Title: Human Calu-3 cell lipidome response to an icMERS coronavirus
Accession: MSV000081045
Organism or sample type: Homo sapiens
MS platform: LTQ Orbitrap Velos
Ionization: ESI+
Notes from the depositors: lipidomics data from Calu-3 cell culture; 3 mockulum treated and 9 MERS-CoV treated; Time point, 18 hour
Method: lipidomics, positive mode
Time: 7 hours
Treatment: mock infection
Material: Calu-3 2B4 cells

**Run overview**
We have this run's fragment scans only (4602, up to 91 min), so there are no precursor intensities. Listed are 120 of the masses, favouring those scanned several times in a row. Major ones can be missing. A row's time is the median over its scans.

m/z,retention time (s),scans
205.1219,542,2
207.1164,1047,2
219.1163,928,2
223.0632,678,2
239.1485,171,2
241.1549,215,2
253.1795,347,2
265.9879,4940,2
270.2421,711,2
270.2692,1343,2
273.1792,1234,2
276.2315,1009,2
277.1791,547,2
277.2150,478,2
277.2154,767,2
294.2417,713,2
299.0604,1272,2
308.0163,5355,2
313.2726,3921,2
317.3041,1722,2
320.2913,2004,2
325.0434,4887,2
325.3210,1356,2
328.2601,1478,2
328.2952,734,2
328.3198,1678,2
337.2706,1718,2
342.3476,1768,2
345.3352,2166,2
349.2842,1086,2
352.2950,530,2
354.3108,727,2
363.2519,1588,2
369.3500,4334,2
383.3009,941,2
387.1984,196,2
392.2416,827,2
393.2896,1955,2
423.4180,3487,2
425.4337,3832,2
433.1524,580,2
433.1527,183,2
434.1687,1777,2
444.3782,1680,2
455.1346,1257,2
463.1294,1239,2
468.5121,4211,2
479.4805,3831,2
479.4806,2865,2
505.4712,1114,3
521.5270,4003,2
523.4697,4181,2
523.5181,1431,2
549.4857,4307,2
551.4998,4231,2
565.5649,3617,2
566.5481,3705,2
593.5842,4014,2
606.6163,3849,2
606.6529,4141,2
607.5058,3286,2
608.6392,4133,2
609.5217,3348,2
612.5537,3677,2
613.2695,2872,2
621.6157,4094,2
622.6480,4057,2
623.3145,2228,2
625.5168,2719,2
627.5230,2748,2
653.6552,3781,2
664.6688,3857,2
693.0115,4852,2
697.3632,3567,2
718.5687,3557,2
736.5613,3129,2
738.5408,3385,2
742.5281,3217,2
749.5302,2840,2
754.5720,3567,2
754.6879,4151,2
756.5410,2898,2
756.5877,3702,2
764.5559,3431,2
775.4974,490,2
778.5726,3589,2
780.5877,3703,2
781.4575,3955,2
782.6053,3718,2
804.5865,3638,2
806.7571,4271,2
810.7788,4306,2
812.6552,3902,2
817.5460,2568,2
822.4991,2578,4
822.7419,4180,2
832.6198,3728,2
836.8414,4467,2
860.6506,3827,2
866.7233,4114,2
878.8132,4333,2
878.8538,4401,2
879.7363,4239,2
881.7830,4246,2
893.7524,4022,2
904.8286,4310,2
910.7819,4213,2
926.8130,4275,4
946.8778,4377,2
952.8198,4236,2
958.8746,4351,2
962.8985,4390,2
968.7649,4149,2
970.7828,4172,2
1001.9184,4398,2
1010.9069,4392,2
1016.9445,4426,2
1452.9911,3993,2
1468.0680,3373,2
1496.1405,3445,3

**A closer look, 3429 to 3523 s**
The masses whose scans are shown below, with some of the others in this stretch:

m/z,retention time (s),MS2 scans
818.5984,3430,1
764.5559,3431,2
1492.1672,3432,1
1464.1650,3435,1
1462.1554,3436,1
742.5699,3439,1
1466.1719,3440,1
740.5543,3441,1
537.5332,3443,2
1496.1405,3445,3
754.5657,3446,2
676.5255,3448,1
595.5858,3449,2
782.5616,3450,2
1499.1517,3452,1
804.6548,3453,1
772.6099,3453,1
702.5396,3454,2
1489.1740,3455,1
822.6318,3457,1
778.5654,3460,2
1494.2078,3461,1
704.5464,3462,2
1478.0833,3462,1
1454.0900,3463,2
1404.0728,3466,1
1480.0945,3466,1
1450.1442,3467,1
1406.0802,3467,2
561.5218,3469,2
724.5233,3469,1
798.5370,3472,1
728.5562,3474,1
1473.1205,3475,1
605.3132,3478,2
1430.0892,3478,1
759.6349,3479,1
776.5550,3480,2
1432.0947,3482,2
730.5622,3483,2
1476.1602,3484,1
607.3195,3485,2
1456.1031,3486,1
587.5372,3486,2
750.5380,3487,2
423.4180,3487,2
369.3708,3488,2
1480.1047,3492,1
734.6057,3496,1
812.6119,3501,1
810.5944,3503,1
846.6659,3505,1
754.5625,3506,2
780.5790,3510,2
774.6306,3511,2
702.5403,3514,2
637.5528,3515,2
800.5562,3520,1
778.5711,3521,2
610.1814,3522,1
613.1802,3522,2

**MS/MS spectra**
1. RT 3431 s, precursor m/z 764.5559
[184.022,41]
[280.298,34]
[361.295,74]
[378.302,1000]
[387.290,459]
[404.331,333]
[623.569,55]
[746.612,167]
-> The ion is C44H79NO7P+. A better scan would help confirm this.

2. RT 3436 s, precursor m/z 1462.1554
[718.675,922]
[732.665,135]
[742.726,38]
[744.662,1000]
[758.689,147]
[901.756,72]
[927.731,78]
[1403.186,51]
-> Best ion formula, uncertain: C80H164N2NaO14P2+. This ion alone may not settle the call. Some main peaks are unassigned, so the spectrum may be mixed.

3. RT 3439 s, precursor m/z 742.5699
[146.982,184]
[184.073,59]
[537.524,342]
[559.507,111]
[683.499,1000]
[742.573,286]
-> Likely formula C40H82NO7P ([M+Na]+, ion C40H82NNaO7P+). Likely class: Glycerophospholipids.
Peaks:
742.573: precursor
683.499: C37H73NaO7P+ (C3H9N lost)
537.524: C35H69O3+
146.982: C2H5NaO4P+

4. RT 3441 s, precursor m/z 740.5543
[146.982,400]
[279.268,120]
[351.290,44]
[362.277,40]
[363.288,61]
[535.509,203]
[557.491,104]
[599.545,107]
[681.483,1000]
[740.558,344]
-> Likely formula C40H80NO7P ([M+Na]+, ion C40H80NNaO7P+). Likely class: Glycerophospholipids.
Peaks:
740.558: precursor
681.483: C37H71NaO7P+ (C3H9N lost)
557.491: C35H66NaO3+
535.509: C35H67O3+
351.290: C22H39O3+
279.268: C19H35O+
146.982: C2H5NaO4P+

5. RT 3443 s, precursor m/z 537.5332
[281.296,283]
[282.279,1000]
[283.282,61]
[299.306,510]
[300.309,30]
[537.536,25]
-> [M+H]+ of C34H68N2O2; a weak lead is N-[2-(hexadecanoylamino)ethyl]hexadecanamide, CCCCCCCCCCCCCCCC(=O)NCCNC(=O)CCCCCCCCCCCCCCC or something close to it. Likely class: Fatty Acyls.
Peaks:
537.536: precursor
299.306: C18H39N2O+
282.279: C18H36NO+
281.296: C18H37N2+

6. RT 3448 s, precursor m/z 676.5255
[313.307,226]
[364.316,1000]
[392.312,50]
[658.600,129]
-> The ion is C37H75NO7P+. A better scan would help confirm this. Some main peaks are unassigned, so the spectrum may be mixed.

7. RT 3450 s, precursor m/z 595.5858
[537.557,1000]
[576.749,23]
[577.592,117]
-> Reads as inorganic or metal-containing ion.

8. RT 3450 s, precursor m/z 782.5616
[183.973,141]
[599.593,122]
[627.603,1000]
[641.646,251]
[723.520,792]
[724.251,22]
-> The ion is C42H82NNaO8P+. A better scan would help confirm this.
Peaks:
627.603: C41H80NaO2+

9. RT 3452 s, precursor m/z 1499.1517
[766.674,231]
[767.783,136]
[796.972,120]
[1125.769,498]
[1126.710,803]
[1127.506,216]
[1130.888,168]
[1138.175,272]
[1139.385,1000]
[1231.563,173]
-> Best ion formula, uncertain: C82H164NO17P2+. What was isolated is the M+2 isotope of that ion.

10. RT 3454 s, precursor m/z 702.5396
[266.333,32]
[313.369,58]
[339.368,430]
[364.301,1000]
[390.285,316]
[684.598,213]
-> Likely formula C39H76NO7P ([M+H]+, ion C39H77NO7P+). Likely class: Glycerophospholipids. A better scan would help confirm this.
Peaks:
364.301: C26H38N+

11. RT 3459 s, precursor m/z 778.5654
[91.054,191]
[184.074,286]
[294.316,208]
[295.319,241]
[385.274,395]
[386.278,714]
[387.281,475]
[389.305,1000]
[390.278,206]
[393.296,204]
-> Fragments with one fitting formula: 91.054 C7H7+. Commonly read as 91.054 (benzyl or tropylium), though other structures fit.

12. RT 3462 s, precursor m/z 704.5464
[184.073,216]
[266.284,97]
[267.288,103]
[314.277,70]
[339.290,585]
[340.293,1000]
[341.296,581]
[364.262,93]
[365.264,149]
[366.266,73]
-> Best ion formula, uncertain: C39H77NO7P+. What was isolated is the M+2 isotope of that ion.

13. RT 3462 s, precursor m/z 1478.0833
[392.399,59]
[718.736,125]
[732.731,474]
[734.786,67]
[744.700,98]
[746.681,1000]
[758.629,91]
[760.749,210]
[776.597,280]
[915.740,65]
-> Best ion formula, uncertain: C82H156N2NaO14P2+. This ion alone may not settle the call. Some main peaks are unassigned, so the spectrum may be mixed.

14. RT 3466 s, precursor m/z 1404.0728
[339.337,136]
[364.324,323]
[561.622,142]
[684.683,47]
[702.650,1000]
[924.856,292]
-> Best ion formula, uncertain: C78H153N2O14P2+. This ion alone may not settle the call. Some main peaks are unassigned, so the spectrum may be mixed.

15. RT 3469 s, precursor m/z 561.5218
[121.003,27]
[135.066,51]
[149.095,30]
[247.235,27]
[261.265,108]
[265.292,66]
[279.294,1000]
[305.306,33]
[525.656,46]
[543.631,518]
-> Best ion formula, uncertain: C37H69O3+. A better scan would help confirm this. Some main peaks are unassigned, so the spectrum may be mixed.

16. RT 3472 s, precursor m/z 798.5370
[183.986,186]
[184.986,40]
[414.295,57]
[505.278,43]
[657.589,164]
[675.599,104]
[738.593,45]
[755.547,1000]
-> Best ion formula, uncertain: C45H78NNaO7P+. A better scan would help confirm this. Some main peaks are unassigned, so the spectrum may be mixed.

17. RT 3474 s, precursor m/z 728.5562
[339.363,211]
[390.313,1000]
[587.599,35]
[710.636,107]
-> A weak lead: PE 36:1, C41H80NO8P, [M+H-H2O]+. A better scan would help confirm this.
Peaks:
390.313: C21H45NO3P+
339.363: C23H47O+

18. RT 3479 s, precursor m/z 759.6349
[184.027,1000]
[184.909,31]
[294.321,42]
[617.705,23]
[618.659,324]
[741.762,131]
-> Best ion formula, uncertain: C43H88N2O6P+. A better scan would help confirm this.

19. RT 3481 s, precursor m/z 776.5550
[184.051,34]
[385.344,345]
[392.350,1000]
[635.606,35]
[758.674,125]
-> The ion is C45H79NO7P+. A better scan would help confirm this.

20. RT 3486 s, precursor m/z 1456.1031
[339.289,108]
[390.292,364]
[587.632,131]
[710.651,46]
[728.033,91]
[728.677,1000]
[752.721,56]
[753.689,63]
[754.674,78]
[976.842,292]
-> Best ion formula, uncertain: C82H157N2O14P2+. This ion alone may not settle the call. Some main peaks are unassigned, so the spectrum may be mixed.

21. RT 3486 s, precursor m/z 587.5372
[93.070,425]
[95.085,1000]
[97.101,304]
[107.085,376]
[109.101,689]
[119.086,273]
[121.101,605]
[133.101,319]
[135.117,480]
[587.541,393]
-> Best ion formula, uncertain: C39H71O3+.
Peaks:
587.541: precursor
135.117: C10H15+
133.101: C10H13+
121.101: C9H13+
119.086: C9H11+
109.101: C8H13+
107.085: C8H11+
97.101: C7H13+
95.085: C7H11+
93.070: C7H9+

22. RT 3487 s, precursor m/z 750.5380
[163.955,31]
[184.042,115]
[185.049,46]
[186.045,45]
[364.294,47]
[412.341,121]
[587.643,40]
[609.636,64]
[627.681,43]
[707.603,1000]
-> Best ion formula, uncertain: C41H78NNaO7P+. This ion alone may not settle the call. Some main peaks are unassigned, so the spectrum may be mixed.

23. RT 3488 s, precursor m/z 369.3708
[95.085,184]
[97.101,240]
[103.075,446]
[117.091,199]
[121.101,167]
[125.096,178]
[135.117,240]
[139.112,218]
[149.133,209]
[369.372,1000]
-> Best ion formula, uncertain: C24H49O2+.
Peaks:
369.372: precursor
149.133: C11H17+
139.112: C9H15O+
135.117: C10H15+
125.096: C8H13O+
121.101: C9H13+
117.091: C6H13O2+
103.075: C5H11O2+
97.101: C7H13+
95.085: C7H11+

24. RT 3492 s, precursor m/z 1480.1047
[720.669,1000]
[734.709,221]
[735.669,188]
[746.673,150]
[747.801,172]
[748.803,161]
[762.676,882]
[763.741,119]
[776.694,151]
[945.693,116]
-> Best ion formula, uncertain: C84H157N2O14P2+. This ion alone may not settle the call. Some main peaks are unassigned, so the spectrum may be mixed.

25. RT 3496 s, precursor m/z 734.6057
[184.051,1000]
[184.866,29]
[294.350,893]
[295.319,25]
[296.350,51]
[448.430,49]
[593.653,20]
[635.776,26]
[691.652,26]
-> Best ion formula, uncertain: C41H85NO7P+. A better scan would help confirm this.

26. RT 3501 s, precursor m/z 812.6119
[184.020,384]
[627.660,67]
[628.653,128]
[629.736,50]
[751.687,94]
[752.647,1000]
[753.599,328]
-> Best ion formula, uncertain: C46H87NO8P+. A better scan would help confirm this.

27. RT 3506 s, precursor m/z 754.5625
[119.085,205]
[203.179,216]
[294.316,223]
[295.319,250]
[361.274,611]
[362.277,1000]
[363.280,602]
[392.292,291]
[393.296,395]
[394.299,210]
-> Fragments with one fitting formula: 119.085 C9H11+.

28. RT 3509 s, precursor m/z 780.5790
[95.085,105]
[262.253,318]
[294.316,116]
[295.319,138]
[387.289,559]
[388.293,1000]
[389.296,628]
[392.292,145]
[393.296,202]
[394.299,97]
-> Best ion formula, uncertain: C45H81NO7P+. What was isolated is the M+2 isotope of that ion.

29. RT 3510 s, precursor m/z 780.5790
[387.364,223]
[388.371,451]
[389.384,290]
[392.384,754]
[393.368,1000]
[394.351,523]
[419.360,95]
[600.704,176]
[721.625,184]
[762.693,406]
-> The ion is C45H81NO7P+. What was isolated is the M+2 isotope of that ion.

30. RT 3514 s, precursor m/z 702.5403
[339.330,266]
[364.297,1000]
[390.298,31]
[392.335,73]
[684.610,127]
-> The ion is C39H77NO7P+. Likely class: Glycerophospholipids. A better scan would help confirm this.
Peaks:
364.297: C19H43NO3P+

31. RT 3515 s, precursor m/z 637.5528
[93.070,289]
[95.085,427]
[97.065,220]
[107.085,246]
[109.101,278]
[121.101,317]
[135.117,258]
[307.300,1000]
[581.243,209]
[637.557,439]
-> Best ion formula, uncertain: C43H73O3+.
Peaks:
637.557: precursor
307.300: C21H39O+
135.117: C10H15+
121.101: C9H13+
109.101: C8H13+
107.085: C8H11+
97.065: C6H9O+
95.085: C7H11+
93.070: C7H9+

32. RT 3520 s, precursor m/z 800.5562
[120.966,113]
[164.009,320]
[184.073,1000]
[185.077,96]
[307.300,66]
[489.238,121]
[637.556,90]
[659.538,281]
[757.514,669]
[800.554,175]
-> Best ion formula, uncertain: C45H80NNaO7P+. Likely class: Glycerophospholipids.
Peaks:
800.554: precursor
757.514: C43H75NaO7P+ (C2H5N lost)
659.538: C43H72NaO3+
637.556: C43H73O3+
489.238: C25H39NaO6P+
307.300: C21H39O+
164.009: C2H8NNaO4P+

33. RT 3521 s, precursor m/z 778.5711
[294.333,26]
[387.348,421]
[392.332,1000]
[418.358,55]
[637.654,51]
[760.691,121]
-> The ion is C45H81NO7P+. A better scan would help confirm this.
Peaks:
392.332: C28H42N+
387.348: C23H47O4+

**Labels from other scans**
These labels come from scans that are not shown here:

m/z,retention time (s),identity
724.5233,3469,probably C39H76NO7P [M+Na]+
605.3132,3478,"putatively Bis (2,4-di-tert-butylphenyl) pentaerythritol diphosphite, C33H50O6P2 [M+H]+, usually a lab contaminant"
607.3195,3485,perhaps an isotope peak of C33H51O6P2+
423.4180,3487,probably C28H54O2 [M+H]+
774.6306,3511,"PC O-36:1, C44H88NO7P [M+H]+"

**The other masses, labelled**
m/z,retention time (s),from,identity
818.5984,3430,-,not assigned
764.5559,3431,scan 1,probably C44H79NO7P+
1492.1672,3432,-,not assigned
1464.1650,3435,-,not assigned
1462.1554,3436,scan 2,tentatively C80H164N2NaO14P2+ (the spectrum may be mixed)
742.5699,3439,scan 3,probably C40H82NO7P [M+Na]+
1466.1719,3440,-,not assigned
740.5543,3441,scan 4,probably C40H80NO7P [M+Na]+
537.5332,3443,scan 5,"tentatively N-[2-(hexadecanoylamino)ethyl]hexadecanamide or an isomer, C34H68N2O2 [M+H]+, usually a lab contaminant"
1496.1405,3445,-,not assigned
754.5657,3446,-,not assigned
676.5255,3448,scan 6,probably C37H75NO7P+ (the spectrum may be mixed)
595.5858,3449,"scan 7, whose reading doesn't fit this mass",not assigned
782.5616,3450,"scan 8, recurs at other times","probably C42H82NNaO8P+ (perhaps background, or a peak's tail)"
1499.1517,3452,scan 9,perhaps an isotope peak of C82H164NO17P2+
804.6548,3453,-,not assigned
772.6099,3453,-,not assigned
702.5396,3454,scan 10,probably C39H76NO7P [M+H]+
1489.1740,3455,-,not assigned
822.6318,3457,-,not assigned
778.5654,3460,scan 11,not assigned
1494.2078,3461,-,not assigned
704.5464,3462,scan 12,perhaps an isotope peak of C39H77NO7P+
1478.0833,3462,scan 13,tentatively C82H156N2NaO14P2+ (the spectrum may be mixed)
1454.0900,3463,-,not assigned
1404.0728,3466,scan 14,tentatively C78H153N2O14P2+ (the spectrum may be mixed)
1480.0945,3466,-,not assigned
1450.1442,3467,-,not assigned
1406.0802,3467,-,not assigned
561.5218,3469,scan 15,tentatively C37H69O3+ (the spectrum may be mixed)
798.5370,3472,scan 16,tentatively C45H78NNaO7P+ (the spectrum may be mixed)
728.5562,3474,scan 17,"tentatively PE 36:1, C41H80NO8P [M+H-H2O]+"
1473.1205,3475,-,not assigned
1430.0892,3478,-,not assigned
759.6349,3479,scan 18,tentatively C43H88N2O6P+
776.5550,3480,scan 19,probably C45H79NO7P+
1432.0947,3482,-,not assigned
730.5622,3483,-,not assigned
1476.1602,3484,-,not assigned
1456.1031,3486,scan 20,tentatively C82H157N2O14P2+ (the spectrum may be mixed)
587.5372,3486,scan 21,tentatively C39H71O3+
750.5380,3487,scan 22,tentatively C41H78NNaO7P+ (the spectrum may be mixed)
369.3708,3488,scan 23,tentatively C24H49O2+
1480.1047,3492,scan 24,tentatively C84H157N2O14P2+ (the spectrum may be mixed)
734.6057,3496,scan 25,tentatively C41H85NO7P+
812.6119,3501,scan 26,tentatively C46H87NO8P+
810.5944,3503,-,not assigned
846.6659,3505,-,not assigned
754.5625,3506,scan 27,not assigned
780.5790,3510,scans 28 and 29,perhaps an isotope peak of C45H81NO7P+
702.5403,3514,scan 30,probably C39H77NO7P+
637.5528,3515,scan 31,tentatively C43H73O3+
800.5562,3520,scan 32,tentatively C45H80NNaO7P+
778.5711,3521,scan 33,probably C45H81NO7P+
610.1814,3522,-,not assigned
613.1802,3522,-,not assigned